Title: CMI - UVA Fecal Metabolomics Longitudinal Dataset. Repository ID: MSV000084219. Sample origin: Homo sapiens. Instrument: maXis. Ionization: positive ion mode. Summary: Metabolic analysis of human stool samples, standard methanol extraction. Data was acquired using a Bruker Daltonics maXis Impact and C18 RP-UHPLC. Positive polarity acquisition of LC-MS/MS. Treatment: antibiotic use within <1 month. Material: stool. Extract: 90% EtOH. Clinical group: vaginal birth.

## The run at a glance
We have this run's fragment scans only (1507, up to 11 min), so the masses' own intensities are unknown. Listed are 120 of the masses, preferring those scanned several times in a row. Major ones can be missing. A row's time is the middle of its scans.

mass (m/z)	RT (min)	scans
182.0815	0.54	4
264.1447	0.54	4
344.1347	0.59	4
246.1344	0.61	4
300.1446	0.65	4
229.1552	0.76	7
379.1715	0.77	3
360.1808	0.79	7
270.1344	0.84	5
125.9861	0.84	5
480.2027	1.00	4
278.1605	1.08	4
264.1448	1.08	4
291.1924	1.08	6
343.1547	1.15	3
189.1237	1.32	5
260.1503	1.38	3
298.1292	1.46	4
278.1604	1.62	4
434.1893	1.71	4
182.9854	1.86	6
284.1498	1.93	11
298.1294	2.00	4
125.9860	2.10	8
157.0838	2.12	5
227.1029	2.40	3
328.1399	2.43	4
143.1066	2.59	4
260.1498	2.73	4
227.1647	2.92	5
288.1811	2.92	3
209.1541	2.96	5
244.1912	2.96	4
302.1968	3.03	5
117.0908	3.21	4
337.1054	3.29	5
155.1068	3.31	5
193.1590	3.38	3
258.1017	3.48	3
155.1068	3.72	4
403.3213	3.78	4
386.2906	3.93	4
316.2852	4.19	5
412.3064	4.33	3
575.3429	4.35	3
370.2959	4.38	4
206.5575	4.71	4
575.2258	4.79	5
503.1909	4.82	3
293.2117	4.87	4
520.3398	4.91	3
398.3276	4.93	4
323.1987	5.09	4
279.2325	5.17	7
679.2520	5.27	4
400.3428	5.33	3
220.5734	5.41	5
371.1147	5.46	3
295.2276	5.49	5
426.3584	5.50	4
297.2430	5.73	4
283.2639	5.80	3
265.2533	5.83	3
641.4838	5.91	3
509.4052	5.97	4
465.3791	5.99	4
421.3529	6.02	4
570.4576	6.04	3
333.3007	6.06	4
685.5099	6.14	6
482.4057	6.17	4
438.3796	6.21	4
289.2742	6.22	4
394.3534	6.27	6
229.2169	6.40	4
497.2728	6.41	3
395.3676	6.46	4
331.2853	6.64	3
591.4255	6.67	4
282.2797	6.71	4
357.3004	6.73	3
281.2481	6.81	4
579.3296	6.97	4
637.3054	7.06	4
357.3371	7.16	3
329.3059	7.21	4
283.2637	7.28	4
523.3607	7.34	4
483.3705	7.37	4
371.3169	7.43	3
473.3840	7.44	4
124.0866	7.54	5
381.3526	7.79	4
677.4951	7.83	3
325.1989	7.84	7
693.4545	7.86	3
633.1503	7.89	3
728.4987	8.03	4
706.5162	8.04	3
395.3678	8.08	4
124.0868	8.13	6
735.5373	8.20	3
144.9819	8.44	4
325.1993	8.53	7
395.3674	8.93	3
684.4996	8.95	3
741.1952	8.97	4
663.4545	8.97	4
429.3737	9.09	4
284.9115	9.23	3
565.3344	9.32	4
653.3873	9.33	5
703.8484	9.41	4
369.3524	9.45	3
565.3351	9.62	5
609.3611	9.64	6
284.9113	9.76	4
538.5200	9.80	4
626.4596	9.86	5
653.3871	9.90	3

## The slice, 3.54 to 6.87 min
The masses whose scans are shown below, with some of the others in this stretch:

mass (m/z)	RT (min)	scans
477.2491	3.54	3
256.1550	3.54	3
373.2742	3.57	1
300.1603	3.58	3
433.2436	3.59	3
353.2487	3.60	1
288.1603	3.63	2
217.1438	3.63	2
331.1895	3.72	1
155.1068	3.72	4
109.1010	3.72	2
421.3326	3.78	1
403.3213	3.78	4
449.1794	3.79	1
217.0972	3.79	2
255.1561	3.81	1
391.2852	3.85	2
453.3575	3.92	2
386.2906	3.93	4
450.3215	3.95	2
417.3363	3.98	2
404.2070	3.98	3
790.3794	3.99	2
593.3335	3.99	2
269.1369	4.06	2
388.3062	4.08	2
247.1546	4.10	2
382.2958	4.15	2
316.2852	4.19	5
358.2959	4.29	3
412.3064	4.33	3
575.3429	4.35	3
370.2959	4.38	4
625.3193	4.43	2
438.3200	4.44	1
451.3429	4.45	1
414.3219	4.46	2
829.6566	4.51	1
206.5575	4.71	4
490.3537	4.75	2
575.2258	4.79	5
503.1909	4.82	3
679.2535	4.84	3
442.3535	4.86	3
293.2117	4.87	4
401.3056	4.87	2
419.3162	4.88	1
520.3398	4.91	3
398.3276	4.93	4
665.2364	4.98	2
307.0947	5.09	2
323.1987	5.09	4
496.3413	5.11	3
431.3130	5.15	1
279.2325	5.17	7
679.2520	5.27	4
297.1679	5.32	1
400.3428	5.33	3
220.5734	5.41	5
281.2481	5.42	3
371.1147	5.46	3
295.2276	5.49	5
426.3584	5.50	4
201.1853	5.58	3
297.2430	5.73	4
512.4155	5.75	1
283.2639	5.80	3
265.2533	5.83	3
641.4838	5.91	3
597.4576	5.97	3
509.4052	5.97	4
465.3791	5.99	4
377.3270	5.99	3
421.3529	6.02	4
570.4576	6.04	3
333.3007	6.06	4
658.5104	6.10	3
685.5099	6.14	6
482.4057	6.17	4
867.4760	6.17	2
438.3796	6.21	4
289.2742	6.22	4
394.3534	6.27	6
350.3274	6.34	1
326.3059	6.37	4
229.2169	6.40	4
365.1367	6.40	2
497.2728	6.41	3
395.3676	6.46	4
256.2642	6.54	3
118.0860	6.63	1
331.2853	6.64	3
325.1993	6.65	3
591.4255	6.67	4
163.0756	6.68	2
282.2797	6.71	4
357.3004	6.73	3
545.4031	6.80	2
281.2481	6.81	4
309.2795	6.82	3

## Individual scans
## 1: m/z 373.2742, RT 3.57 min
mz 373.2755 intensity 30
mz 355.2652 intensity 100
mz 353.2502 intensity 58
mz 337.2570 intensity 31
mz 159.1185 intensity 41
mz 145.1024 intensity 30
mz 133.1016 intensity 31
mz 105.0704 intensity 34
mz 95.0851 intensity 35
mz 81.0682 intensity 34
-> Ion formula C24H37O3+; adduct and structure open.

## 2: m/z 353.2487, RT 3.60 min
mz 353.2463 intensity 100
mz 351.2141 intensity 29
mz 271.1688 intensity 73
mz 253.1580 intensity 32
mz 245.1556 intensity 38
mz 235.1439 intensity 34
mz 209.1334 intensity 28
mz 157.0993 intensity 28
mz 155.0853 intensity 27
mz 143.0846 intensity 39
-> Tentative composition C24H33O2+. This scan alone may not settle the call.

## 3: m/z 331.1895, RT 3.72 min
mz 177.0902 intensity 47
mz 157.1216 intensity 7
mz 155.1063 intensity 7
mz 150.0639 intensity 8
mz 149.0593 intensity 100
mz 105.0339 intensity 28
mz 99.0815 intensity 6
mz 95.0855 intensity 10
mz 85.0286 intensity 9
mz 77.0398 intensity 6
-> Tentative composition C18H28NaO4+. This scan alone may not settle the call. Estimated probability 0.73.
Peak assignments: 177.0902 C11H13O2+ (C7H15NaO2 lost); 157.1216 C9H17O2+ (C9H11NaO2 lost); 155.1063 C9H15O2+ (C9H13NaO2 lost); 149.0593 C9H9O2+ (C9H19NaO2 lost); 105.0339 C7H5O+; 95.0855 C7H11+; 85.0286 C4H5O2+

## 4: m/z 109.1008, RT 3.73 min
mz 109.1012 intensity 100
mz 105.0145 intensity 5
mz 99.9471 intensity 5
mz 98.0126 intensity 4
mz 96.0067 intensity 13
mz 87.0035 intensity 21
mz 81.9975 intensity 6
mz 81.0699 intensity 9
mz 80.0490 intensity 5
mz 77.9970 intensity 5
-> Ion formula C8H13+; adduct and structure open. This scan alone may not settle the call.

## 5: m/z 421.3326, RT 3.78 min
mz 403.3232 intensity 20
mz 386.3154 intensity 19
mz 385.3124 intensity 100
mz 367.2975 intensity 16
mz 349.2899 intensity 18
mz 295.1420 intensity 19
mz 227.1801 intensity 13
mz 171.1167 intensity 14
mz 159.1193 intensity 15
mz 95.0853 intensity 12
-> Ion formula C26H45O4+; adduct and structure open.

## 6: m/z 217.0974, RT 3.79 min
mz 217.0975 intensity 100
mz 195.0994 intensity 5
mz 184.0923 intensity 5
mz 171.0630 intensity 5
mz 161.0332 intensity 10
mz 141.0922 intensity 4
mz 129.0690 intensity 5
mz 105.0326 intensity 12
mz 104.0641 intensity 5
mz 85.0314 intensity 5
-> Tentative composition C12H13N2O2+. This scan alone may not settle the call.

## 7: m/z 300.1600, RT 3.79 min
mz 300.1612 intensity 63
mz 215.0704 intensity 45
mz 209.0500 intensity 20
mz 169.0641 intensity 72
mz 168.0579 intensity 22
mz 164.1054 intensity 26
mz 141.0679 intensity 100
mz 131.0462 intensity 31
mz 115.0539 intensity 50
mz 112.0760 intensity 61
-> C18H22NO3+; most likely C18H21NO3 as [M+H]+. No structure assigned.

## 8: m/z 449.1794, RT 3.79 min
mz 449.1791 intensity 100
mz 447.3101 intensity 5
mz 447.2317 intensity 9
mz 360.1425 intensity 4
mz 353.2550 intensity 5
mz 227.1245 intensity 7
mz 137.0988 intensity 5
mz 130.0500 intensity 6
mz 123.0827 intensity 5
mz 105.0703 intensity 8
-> Tentative composition C21H30NaO9+.

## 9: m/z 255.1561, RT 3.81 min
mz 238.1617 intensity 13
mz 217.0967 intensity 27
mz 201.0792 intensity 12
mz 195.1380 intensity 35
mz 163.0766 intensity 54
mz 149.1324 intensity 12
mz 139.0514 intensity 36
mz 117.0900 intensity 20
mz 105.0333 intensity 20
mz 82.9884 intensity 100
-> No formula scored well. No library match.

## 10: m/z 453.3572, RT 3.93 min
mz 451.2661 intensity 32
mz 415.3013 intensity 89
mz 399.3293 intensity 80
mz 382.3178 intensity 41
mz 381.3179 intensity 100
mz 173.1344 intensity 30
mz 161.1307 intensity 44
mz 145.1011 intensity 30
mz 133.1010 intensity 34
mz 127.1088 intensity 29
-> Ion formula C27H49O5+; adduct and structure open. Much of the strong signal is not assigned to this ion.

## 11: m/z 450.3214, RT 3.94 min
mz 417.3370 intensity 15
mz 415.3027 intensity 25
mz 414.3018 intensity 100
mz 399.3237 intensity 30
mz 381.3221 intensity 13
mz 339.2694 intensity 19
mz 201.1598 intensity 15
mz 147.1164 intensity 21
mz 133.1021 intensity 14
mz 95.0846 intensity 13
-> C26H44NO5+; most likely C26H43NO5 as [M+H]+. No structure assigned. Estimated probability 0.89.
Peak assignments: 414.3018 C26H40NO3+ (2 H2O lost); 339.2694 C24H35O+; 147.1164 C11H15+; 133.1021 C10H13+; 95.0846 C7H11+
Ranked candidates for C26H43NO5 [M+H]+: glycodeoxycholic acid, CC(CCC(=O)NCC(=O)O)C1CCC2C3CCC4CC(O)CCC4(C)C3CC(O)C12C: 0.26; Glycohyodeoxycholic acid, CC(CCC(=O)NCC(=O)O)C1CCC2C3CC(O)C4CC(O)CCC4(C)C3CCC12C: 0.07; CC(CCC(=O)O)C1CCC2C3C(O)CC4CC(O)CC(C(=O)CN)C4(C)C3CCC12C: 0.04; none of these: 0.63

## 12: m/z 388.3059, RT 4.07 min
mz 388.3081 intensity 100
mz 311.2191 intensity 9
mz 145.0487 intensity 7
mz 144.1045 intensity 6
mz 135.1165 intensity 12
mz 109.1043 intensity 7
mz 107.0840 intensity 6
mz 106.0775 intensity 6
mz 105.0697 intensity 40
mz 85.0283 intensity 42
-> By mass alone: 135.1165 C10H15+, 105.0697 C8H9+, 85.0283 C4H5O2+. Ranked ion formulas (unconfirmed): C21H42NO5+ 0.37. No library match.

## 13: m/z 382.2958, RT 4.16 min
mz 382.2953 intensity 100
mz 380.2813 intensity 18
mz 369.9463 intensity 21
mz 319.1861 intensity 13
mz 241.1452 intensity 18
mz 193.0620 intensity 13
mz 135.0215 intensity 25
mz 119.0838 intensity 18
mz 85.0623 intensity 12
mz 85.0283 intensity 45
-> Ion formula C22H40NO4+; adduct and structure open.

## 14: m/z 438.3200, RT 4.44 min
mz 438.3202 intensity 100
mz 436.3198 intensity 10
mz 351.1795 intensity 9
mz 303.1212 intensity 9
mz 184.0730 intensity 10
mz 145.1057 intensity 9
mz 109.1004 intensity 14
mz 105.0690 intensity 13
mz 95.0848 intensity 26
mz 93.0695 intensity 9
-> By mass alone: 95.0848 C7H11+, 93.0695 C7H9+. No formula scored well. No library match.

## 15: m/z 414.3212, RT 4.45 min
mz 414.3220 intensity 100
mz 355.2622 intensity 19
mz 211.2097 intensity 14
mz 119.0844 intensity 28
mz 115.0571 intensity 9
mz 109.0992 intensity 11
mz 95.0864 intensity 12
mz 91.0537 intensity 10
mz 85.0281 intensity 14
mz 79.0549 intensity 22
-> Tentative composition C23H44NO5+. This scan alone may not settle the call.

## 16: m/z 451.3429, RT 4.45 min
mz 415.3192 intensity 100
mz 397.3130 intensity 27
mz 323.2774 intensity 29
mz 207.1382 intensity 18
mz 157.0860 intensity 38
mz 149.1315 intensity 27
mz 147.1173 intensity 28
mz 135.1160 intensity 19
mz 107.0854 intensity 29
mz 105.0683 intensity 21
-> C27H47O5+; most likely C27H46O5 as [M+H]+. No structure assigned. Estimated probability 0.73. Likely class: Steroids and steroid derivatives.
Peak assignments: 415.3192 C27H43O3+ (2 H2O lost); 207.1382 C13H19O2+; 157.0860 C8H13O3+; 149.1315 C11H17+; 147.1173 C11H15+; 135.1160 C10H15+; 107.0854 C8H11+
Ranked candidates for C27H46O5 [M+H]+: 3alpha,7alpha,24-trihydroxy-5beta-cholestan-26-oic acid, CC(CCC(O)C(C)C(=O)O)C1CCC2C3C(O)CC4CC(O)CCC4(C)C3CCC12C: 0.22; none of these: 0.78

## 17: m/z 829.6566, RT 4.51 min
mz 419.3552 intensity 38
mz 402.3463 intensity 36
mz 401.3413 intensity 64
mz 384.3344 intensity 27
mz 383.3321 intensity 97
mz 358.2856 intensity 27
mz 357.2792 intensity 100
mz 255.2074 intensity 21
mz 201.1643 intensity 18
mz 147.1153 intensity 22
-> No formula scored well. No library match.

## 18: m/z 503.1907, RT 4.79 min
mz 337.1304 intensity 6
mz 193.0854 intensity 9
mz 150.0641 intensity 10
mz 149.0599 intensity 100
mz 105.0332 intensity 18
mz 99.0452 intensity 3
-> Tentative composition C26H31O10+. This scan alone may not settle the call. Estimated probability 0.65.
Peak assignments: 193.0854 C11H13O3+; 149.0599 C9H9O2+; 105.0332 C7H5O+

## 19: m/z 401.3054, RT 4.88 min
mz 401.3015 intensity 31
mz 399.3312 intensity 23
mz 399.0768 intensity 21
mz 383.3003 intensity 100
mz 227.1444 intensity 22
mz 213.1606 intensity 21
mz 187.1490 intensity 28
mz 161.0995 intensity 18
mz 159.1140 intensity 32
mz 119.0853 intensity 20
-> Ion formula C26H41O3+; adduct and structure open.

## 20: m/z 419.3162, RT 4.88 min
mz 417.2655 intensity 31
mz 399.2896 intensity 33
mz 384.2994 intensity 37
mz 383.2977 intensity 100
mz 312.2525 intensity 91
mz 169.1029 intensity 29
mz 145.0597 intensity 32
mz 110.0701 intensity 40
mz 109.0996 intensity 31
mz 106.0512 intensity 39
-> Tentative composition C26H43O4+. Much of the strong signal is not assigned to this ion.

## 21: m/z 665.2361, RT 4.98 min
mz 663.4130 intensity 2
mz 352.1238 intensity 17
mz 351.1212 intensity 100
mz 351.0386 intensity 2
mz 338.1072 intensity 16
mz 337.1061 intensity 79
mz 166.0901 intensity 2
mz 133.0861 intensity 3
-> Ranked ion formulas (unconfirmed): C26H41N4O14S+ 0.10. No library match.

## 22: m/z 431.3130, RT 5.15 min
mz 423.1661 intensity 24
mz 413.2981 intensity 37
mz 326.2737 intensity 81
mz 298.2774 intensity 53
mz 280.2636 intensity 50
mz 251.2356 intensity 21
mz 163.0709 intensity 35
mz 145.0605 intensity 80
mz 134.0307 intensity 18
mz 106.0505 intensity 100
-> Tentative composition C22H43N2O6+.

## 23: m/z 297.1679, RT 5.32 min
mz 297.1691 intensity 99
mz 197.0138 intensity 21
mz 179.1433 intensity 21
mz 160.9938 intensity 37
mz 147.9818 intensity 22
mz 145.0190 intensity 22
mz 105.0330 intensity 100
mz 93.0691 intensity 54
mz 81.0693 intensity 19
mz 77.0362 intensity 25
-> By mass alone: 81.0693 C6H9+. No formula scored well. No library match.

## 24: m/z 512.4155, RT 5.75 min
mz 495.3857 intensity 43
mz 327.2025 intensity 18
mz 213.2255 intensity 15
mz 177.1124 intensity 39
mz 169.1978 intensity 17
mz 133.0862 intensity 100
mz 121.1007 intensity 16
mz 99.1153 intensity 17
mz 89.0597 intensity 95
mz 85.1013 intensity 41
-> Tentative composition C26H58NO8+. Estimated probability 0.58.
Peak assignments: 327.2025 C14H31O8+ (C12H27N lost); 177.1124 C8H17O4+; 133.0862 C6H13O3+; 121.1007 C9H13+; 89.0597 C4H9O2+; 85.1013 C6H13+
Ranked candidates for C26H54O8 [M+NH4]+: Dodecylheptaglycol, CCCCCCCCCCCCOCCOCCOCCOCCOCCOCCOCCO: 0.38; none of these: 0.62

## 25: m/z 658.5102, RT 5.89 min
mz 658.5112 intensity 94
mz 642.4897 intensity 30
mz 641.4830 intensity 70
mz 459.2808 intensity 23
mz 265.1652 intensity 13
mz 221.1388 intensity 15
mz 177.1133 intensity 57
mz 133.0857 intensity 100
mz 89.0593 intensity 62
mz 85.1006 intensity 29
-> Tentatively C13-Alcohol-10-ethoxylate, CCCCCCCCCCCCCOCCOCCOCCOCCOCCOCCOCCOCCOCCOCCO or a related isomer (C33H68O11, [M+NH4]+). Estimated probability 0.52. Likely class: Organooxygen compounds.
Peak assignments: 658.5112 C33H72NO11+ (precursor); 641.4830 C33H69O11+ (NH3 lost); 459.2808 C20H43O11+ (C13H29N lost); 265.1652 C12H25O6+; 221.1388 C10H21O5+; 133.0857 C6H13O3+; 89.0593 C4H9O2+; 85.1006 C6H13+
Ranked candidates for C33H68O11 [M+NH4]+: C13-Alcohol-10-ethoxylate, CCCCCCCCCCCCCOCCOCCOCCOCCOCCOCCOCCOCCOCCOCCO: 0.40; CC(C)CCCCCCCCCCOCCOCCOCCOCCOCCOCCOCCOCCOCCOCCO: 0.07; none of these: 0.53

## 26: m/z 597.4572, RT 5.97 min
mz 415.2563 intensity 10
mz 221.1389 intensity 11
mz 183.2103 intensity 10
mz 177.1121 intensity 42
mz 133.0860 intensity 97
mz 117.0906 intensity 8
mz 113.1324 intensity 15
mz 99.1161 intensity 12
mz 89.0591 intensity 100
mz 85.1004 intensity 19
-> C31H65O10+; most likely C31H64O10 as [M+H]+. No structure assigned. Estimated probability 0.83.
Peak assignments: 221.1389 C10H21O5+; 183.2103 C13H27+; 177.1121 C8H17O4+; 133.0860 C6H13O3+; 117.0906 C6H13O2+; 113.1324 C8H17+; 99.1161 C7H15+; 89.0591 C4H9O2+; 85.1004 C6H13+
Ranked candidates for C31H64O10 [M+H]+: CCCCCCCCCCCCCOCCOCCOCCOCCOCCOCCOCCOCCOCCO: 0.35; CCCCCCCCCCC(C)COCCOCCOCCOCCOCCOCCOCCOCCOCCO: 0.04; CC(C)CCCCCCCCCCOCCOCCOCCOCCOCCOCCOCCOCCOCCO: 0.04; CCCCCCCC(CCCCC)OCCOCCOCCOCCOCCOCCOCCOCCOCCO: 0.03; none of these: 0.54

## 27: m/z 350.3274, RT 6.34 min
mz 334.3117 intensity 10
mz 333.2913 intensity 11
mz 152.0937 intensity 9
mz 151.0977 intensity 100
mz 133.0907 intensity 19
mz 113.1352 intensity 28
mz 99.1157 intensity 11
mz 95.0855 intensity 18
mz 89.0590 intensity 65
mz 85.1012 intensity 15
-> Tentative composition C19H44NO4+.

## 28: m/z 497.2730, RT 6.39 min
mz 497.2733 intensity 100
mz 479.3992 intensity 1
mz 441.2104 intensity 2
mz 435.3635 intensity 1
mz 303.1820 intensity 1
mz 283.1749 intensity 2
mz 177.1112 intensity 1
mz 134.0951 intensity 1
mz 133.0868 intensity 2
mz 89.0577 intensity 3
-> Ion formula C24H42NaO9+; adduct and structure open. This ion alone may not settle the call.

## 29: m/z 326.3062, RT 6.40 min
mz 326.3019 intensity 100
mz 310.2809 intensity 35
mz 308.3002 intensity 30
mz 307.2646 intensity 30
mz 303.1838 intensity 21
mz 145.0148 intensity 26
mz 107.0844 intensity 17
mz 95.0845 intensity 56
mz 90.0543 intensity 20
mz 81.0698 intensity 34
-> Ion formula C20H40NO2+; adduct and structure open.

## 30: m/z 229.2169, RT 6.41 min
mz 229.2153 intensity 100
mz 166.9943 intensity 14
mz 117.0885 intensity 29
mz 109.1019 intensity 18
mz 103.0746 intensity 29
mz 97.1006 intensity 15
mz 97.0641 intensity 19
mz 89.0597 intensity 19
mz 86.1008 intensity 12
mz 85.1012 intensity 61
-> Ion formula C14H29O2+; adduct and structure open.

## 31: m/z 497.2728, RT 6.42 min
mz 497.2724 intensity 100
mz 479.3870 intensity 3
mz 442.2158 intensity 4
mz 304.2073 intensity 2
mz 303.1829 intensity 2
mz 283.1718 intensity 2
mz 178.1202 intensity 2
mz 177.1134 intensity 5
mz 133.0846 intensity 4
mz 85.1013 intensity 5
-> Ion formula C24H42NaO9+; adduct and structure open. This ion alone may not settle the call.

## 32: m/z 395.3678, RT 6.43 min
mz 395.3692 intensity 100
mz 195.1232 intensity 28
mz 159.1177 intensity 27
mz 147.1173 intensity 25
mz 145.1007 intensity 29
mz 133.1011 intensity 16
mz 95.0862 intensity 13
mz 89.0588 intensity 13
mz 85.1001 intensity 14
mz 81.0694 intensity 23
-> Tentative composition C29H47+. Estimated probability 0.81.
Peak assignments: 395.3692 C29H47+ (precursor); 159.1177 C12H15+; 147.1173 C11H15+; 145.1007 C11H13+; 133.1011 C10H13+; 95.0862 C7H11+; 81.0694 C6H9+

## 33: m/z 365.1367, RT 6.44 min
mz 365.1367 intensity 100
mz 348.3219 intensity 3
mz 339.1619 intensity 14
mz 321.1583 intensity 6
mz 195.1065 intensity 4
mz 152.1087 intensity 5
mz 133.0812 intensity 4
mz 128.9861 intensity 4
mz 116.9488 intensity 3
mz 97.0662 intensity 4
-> Ion formula C20H22NaO5+; adduct and structure open. This ion alone may not settle the call.

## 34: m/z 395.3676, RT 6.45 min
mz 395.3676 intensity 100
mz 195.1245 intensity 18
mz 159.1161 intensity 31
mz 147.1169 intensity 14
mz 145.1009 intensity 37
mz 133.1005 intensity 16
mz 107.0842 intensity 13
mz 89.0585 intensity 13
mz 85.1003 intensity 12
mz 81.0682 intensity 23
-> Tentative composition C29H47+. This scan alone may not settle the call. Estimated probability 0.89.
Peak assignments: 395.3676 C29H47+ (precursor); 159.1161 C12H15+; 147.1169 C11H15+; 145.1009 C11H13+; 133.1005 C10H13+; 85.1003 C6H13+
Ranked candidates for C29H50O2 [M+H-2H2O]+: Ikshusterol, CCC(CCC(C)C1CCC2C3C(O)C=C4CC(O)CCC4(C)C3CCC12C)C(C)C: 0.18; Stigmast-4-ene-3,6-diol, CCC(CCC(C)C1CCC2C3CC(O)C4=CC(O)CCC4(C)C3CCC12C)C(C)C: 0.04; none of these: 0.78

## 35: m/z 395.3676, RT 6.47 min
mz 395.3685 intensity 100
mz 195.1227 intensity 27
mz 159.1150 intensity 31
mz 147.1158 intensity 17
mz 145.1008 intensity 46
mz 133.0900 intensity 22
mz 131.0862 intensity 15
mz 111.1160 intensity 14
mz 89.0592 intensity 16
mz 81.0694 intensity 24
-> Ion formula C29H47+; adduct and structure open.

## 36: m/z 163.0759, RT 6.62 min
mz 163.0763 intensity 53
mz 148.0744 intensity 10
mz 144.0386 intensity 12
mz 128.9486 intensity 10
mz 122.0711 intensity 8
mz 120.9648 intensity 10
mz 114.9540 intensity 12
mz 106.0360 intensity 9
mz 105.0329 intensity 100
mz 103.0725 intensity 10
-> C10H11O2+; most likely C10H10O2 as [M+H]+. No structure assigned. Estimated probability 0.86.
Peak assignments: 163.0763 C10H11O2+ (precursor); 105.0329 C7H5O+ (C3H6O lost)
Ranked candidates for C10H10O2 [M+H]+: Benzoylacetone, CC(=O)CC(=O)c1ccccc1: 0.28; 1-(7-methoxycyclohepta-1,3,4,6-tetraen-1-yl)ethanone, COC1=CC=C=CC=C1C(C)=O: 0.19; Allyl benzoate, C=CCOC(=O)c1ccccc1: 0.13; none of these: 0.40

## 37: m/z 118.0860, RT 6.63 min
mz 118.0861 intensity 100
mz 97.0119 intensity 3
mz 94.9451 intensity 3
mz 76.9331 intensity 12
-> Ion formula C5H12NO2+; adduct and structure open. This scan alone may not settle the call.

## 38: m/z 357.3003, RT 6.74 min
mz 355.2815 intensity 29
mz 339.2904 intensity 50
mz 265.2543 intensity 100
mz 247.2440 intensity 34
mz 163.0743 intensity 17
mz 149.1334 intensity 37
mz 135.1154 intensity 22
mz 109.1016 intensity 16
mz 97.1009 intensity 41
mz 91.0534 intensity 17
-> Ion formula C21H41O4+; adduct and structure open.

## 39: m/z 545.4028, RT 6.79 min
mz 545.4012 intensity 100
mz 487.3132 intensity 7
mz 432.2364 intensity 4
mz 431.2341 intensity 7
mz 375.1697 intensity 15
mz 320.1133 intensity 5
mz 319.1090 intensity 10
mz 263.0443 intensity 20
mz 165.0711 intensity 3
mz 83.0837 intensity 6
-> No formula scored well. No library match.

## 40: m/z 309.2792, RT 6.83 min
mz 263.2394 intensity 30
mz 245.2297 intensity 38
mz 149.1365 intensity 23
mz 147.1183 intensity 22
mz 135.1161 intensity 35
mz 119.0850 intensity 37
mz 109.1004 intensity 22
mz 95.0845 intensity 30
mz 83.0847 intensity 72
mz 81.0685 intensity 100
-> Ion formula C20H37O2+; adduct and structure open.

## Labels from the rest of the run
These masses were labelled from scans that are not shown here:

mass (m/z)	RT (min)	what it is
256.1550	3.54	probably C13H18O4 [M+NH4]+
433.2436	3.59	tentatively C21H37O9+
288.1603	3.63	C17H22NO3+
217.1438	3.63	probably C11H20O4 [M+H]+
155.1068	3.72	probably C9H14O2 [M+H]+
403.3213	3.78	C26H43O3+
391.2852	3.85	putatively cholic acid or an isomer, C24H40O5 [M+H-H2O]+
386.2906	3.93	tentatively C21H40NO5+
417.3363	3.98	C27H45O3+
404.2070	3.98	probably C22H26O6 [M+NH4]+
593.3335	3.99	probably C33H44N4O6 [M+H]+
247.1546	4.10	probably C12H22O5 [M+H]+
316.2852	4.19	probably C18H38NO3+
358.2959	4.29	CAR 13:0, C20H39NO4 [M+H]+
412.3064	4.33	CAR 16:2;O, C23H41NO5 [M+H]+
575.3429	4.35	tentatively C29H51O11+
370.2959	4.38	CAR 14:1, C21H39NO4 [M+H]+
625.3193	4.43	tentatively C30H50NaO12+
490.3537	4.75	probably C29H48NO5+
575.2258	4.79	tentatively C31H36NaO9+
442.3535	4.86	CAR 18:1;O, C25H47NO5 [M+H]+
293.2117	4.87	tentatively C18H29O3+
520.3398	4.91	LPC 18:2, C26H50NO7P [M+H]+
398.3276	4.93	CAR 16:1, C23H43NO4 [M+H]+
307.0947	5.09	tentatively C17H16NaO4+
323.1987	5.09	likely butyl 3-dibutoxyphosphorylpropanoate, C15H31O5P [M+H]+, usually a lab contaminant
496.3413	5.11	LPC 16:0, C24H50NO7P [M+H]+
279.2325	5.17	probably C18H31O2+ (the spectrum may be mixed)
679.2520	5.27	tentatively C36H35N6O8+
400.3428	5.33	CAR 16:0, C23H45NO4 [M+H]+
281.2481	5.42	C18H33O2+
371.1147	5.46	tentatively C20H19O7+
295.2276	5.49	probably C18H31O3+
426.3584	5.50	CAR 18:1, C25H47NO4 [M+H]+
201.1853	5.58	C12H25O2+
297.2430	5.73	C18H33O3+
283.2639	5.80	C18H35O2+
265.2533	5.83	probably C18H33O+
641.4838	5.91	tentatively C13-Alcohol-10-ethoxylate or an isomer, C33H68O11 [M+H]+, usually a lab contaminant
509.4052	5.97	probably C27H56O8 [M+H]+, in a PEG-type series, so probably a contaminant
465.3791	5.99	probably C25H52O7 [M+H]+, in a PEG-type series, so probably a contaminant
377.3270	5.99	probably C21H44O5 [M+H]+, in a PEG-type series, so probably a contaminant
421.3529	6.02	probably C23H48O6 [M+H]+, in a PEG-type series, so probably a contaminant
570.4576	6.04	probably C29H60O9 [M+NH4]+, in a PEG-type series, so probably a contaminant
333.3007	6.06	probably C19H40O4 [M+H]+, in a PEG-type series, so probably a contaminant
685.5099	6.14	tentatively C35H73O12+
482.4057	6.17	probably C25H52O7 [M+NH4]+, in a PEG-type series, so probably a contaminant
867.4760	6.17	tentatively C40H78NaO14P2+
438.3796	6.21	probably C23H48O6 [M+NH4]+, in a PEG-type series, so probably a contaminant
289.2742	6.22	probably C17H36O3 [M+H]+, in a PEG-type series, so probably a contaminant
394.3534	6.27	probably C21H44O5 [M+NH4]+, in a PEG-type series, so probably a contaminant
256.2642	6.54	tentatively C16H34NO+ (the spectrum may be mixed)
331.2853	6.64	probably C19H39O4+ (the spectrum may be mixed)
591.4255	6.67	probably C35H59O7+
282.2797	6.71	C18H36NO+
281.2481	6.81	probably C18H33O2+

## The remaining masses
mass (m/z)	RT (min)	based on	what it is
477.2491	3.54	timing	probably [2M+H]+ of the molecule that gives 256.1550 (C13H18O4)
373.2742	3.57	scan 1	probably C24H37O3+
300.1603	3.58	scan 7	probably C18H21NO3 [M+H]+
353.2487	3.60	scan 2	tentatively C24H33O2+
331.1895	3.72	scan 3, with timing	probably [2M+Na]+ of the molecule that gives 155.1068 (C9H14O2)
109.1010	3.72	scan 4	probably C8H13+
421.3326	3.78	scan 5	probably C26H45O4+
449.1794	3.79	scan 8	tentatively C21H30NaO9+
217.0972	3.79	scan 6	tentatively C12H13N2O2+
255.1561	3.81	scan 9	no label
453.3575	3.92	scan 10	probably C27H49O5+ (the spectrum may be mixed)
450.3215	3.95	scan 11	probably C26H43NO5 [M+H]+
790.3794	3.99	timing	probably [2M+NH4]+ of the molecule that gives 404.2070 (C22H26O6)
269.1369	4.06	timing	probably [M+Na]+ of the molecule that gives 247.1546 (C12H22O5)
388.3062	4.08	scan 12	no label
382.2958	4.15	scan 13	probably C22H40NO4+
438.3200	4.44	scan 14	no label
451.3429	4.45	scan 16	probably C27H46O5 [M+H]+
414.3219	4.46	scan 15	tentatively C23H44NO5+
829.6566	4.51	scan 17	no label
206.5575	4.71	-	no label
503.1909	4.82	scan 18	tentatively C26H31O10+
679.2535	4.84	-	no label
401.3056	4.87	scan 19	probably C26H41O3+
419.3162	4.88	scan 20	tentatively C26H43O4+ (the spectrum may be mixed)
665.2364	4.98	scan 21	no label
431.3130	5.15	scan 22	tentatively C22H43N2O6+
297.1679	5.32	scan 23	no label
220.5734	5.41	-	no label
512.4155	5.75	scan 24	tentatively C26H58NO8+
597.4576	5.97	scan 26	probably C31H64O10 [M+H]+
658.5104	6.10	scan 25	tentatively C13-Alcohol-10-ethoxylate or an isomer, C33H68O11 [M+NH4]+, usually a lab contaminant
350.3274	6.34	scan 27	tentatively C19H44NO4+, in a PEG-type series, so probably a contaminant
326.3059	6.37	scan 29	probably C20H40NO2+
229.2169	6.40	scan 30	probably C14H29O2+
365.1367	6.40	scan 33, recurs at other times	probably C20H22NaO5+ (perhaps background, or a peak's tail)
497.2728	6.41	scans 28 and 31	probably C24H42NaO9+
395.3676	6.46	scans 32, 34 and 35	tentatively C29H47+
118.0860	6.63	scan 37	probably C5H12NO2+
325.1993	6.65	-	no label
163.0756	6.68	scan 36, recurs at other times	probably C10H10O2 [M+H]+ (perhaps background, or a peak's tail)
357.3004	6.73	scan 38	probably C21H41O4+
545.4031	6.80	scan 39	no label
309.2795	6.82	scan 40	probably C20H37O2+

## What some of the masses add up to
- At 3.54 min, 2 masses probably come from one molecule, C13H18O4: 256.1550 [M+NH4]+ and 477.2491 [2M+H]+.
- At 3.72 min, 2 masses probably come from one molecule, C9H14O2: 155.1068 [M+H]+ and 331.1895 [2M+Na]+.
- At 3.98 min, 2 masses probably come from one molecule, C22H26O6: 404.2070 [M+NH4]+ and 790.3794 [2M+NH4]+.
- At 4.10 min, 2 masses probably come from one molecule, C12H22O5: 247.1546 [M+H]+ and 269.1369 [M+Na]+.